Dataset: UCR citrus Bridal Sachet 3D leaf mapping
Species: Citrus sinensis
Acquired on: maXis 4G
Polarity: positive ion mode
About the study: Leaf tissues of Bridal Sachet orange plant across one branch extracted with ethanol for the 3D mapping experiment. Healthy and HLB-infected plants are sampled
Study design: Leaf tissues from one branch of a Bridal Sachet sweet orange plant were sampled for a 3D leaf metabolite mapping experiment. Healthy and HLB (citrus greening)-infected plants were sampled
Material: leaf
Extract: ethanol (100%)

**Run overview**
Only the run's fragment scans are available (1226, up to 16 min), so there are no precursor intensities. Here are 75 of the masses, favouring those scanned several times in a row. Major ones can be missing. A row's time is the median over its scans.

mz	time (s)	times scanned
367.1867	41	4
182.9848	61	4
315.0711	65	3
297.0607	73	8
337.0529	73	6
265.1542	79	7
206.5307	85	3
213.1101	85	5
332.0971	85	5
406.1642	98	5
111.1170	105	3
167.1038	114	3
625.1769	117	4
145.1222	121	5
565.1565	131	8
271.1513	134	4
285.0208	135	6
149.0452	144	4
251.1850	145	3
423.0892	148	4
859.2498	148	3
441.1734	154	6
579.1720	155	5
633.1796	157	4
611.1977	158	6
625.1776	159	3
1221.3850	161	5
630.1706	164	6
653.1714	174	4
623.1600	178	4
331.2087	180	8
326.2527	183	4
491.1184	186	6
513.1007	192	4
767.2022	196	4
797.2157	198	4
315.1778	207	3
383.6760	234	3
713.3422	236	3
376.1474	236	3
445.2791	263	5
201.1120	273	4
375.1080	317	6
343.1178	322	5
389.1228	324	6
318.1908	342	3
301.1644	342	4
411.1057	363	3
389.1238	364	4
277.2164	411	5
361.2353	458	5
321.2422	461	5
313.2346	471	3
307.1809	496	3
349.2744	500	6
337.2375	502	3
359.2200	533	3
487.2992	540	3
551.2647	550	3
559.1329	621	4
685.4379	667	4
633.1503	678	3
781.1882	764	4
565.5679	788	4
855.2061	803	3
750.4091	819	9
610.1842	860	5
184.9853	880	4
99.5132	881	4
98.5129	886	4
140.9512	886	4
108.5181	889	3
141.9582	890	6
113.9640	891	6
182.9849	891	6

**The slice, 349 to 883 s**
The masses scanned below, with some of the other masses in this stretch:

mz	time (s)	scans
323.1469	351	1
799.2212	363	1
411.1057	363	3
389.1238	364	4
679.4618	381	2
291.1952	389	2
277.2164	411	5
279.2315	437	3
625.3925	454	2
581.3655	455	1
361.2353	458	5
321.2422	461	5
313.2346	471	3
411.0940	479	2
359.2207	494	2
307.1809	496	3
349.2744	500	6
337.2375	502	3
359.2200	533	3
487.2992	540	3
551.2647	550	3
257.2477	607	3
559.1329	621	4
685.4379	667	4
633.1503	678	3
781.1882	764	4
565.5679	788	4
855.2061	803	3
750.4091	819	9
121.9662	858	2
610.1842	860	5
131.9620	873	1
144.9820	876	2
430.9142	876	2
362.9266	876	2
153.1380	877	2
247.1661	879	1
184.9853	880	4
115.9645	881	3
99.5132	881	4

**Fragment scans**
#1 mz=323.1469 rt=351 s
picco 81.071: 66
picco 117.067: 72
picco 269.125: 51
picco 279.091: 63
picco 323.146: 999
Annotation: C15H24NaO6+; most likely C15H24O6 as [M+Na]+. No structure assigned. This ion alone may not settle the call. Estimated probability 0.91.
Peaks: 323.146: C15H24NaO6+ precursor; 81.071: C6H9+

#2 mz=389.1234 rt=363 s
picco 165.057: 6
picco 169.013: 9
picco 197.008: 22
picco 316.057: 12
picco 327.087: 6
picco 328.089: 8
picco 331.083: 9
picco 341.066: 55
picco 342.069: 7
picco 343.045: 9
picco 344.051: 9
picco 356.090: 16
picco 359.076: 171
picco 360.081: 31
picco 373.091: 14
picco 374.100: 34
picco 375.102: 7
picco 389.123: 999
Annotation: [M+H]+, C20H20O8, COc1ccc(-c2cc(=O)c3c(O)c(OC)c(OC)c(OC)c3o2)cc1OC, 5-Demethylnobiletin [level 2].
Peaks: 389.123: C20H21O8+ precursor; 373.091: C19H17O8+ loss of CH4; 359.076: C18H15O8+ loss of C2H6; 341.066: C18H13O7+; 327.087: C18H15O6+ loss of C2H6O2; 197.008: C8H5O6+; 169.013: C7H5O5+

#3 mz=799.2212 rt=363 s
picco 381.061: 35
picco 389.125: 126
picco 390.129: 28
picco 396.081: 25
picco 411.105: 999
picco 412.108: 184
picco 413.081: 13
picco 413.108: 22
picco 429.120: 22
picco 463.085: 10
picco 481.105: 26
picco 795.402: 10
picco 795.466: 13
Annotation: Elutes with scan 2, and together they fit one molecule, C20H20O8, as [M+H]+ there and [2M+Na]+ here. The ion is then C40H40NaO16+.

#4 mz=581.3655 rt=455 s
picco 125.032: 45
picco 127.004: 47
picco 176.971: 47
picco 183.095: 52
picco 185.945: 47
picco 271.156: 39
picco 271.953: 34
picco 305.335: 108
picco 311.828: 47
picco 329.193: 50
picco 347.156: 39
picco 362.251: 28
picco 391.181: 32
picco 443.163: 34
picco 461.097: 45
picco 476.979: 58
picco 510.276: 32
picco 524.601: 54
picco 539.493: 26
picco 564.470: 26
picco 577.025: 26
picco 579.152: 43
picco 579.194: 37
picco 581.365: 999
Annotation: Composition C30H54NaO9+; not identified further. This ion alone may not settle the call.

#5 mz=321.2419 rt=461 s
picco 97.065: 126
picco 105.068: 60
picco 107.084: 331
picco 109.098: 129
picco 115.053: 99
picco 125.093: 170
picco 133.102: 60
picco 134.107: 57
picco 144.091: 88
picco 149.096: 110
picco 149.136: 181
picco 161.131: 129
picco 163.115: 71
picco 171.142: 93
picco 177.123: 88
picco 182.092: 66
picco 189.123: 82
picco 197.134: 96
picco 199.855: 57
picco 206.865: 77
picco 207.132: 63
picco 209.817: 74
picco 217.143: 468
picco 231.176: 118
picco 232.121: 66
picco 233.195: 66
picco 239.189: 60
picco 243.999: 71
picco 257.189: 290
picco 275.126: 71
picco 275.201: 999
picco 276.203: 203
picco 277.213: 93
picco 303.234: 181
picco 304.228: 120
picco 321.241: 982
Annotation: Composition C20H33O3+; not identified further. Estimated probability 0.98.
Peaks: 321.241: C20H33O3+ precursor; 277.213: C18H29O2+ loss of C2H4O; 275.201: C18H27O2+ loss of C2H6O; 257.189: C18H25O+; 161.131: C12H17+; 149.096: C10H13O+; 133.102: C10H13+; 115.053: C9H7+; 107.084: C8H11+; 105.068: C8H9+; 97.065: C6H9O+

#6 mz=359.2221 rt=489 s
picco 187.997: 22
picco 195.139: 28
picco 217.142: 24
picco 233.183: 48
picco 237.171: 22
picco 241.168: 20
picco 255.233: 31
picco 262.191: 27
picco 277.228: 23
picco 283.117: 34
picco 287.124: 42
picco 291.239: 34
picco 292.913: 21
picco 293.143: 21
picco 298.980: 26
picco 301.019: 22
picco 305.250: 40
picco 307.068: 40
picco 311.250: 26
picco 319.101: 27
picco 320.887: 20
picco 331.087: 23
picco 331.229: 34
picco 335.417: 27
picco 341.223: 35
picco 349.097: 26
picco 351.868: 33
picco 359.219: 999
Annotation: Tentative composition C20H32NaO4+. This scan alone may not settle the call.

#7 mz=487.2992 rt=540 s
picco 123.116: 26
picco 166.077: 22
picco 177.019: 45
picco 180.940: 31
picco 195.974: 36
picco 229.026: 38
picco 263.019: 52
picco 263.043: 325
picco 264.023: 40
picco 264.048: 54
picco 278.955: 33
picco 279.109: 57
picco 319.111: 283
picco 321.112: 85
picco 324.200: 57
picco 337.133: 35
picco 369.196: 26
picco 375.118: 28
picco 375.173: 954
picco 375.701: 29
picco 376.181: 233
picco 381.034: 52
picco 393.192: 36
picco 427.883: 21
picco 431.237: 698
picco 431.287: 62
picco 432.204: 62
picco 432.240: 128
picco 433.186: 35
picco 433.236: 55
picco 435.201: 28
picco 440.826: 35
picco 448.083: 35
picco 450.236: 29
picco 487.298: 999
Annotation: Tentatively CC(C)(C)c1cc2c(c(C(C)(C)C)c1)OP(=O)(O)Oc1c(cc(C(C)(C)C)cc1C(C)(C)C)C2 (C29H43O4P, [M+H]+). Estimated probability 0.54. Class: Organic phosphoric acids and derivatives.
Possible structures for C29H43O4P [M+H]+ (probability): CC(C)(C)c1cc2c(c(C(C)(C)C)c1)OP(=O)(O)Oc1c(cc(C(C)(C)C)cc1C(C)(C)C)C2 0.54; COP1(=O)Oc2c(cc(C(C)(C)C)cc2C(C)(C)C)-c2cc(C(C)(C)C)cc(C(C)(C)C)c2O1 0.03; CC(C)(C)c1cc(C(C)(C)C)c2cc1Cc1cc(c(C(C)(C)C)cc1C(C)(C)C)OP(=O)(O)O2 0.03; other 0.40
Peaks: 487.298: C29H44O4P+ precursor; 431.237: C25H36O4P+ loss of C4H8; 375.173: C21H28O4P+; 319.111: C17H20O4P+

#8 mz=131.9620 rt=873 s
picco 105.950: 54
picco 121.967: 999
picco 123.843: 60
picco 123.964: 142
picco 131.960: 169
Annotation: Likely inorganic or metal-containing ion. This scan alone may not settle the call. Estimated probability 0.78.

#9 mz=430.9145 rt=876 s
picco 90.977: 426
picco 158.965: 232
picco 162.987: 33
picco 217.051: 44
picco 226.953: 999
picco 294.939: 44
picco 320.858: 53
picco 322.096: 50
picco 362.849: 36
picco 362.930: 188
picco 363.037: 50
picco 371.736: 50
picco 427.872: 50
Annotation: Likely salt cluster ion. Estimated probability 0.80.

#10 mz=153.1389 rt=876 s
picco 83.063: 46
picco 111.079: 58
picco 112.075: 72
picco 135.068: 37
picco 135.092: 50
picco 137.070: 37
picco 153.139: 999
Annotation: Tentative composition C9H17N2+. This scan alone may not settle the call.

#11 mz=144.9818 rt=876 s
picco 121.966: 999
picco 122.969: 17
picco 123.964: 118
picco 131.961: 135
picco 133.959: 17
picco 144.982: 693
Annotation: Likely inorganic or metal-containing ion. Estimated probability 0.80.

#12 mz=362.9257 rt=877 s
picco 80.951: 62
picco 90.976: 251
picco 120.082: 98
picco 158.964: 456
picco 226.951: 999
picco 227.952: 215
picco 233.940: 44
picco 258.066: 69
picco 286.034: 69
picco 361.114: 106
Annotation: Likely salt cluster ion. Estimated probability 0.80.

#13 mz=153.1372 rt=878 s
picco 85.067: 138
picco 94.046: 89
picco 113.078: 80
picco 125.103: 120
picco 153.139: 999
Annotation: Tentative composition C9H17N2+. This scan alone may not settle the call.

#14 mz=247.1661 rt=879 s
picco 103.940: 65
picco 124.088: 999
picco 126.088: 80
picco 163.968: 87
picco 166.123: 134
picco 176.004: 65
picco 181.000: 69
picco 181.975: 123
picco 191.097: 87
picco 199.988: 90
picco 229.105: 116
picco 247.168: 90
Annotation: Composition C12H19N6+; not identified further. This scan alone may not settle the call.

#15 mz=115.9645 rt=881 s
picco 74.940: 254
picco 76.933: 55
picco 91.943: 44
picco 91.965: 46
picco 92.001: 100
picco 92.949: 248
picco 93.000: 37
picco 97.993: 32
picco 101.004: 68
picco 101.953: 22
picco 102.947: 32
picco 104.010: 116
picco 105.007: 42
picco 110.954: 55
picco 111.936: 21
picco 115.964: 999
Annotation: Likely inorganic or metal-containing ion. Estimated probability 0.80.

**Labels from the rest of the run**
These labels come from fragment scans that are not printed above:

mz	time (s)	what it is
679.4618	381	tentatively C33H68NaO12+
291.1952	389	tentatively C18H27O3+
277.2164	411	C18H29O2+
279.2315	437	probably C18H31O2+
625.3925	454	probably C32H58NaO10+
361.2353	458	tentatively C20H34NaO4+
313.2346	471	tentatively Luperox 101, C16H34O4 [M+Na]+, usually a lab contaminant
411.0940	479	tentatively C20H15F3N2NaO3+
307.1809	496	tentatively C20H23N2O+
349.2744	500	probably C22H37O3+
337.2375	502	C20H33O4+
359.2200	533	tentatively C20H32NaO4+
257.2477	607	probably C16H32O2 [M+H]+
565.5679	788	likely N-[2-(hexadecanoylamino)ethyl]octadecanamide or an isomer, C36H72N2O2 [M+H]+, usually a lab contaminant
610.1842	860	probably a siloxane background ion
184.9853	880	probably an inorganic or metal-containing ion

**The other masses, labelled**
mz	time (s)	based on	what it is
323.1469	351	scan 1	probably C15H24O6 [M+Na]+
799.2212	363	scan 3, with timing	probably [2M+Na]+ of the molecule that gives 389.1238 (putatively 5-Demethylnobiletin)
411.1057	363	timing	probably [M+Na]+ of the molecule that gives 389.1238 (putatively 5-Demethylnobiletin)
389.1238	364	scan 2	putatively 5-Demethylnobiletin, C20H20O8 [M+H]+
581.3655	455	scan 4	probably C30H54NaO9+
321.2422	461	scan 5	C20H33O3+
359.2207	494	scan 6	tentatively C20H32NaO4+
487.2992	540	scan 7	tentatively CC(C)(C)c1cc2c(c(C(C)(C)C)c1)OP(=O)(O)Oc1c(cc(C(C)(C)C)cc1C(C)(C)C)C2, C29H43O4P [M+H]+, usually a lab contaminant
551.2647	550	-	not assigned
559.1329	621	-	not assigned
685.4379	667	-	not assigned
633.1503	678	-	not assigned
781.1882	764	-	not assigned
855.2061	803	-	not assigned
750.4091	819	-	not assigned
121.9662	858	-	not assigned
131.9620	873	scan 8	probably an inorganic or metal-containing ion
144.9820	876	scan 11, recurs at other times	probably an inorganic or metal-containing ion (perhaps background, or a peak's tail)
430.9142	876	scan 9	probably a salt cluster ion
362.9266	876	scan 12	probably a salt cluster ion
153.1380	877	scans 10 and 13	tentatively C9H17N2+
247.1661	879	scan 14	probably C12H19N6+
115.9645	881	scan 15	probably an inorganic or metal-containing ion
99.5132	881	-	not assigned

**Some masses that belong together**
- At 364 s, 3 masses probably come from one molecule, putatively 5-Demethylnobiletin (C20H20O8): 389.1238 [M+H]+, 411.1057 [M+Na]+ and 799.2212 [2M+Na]+.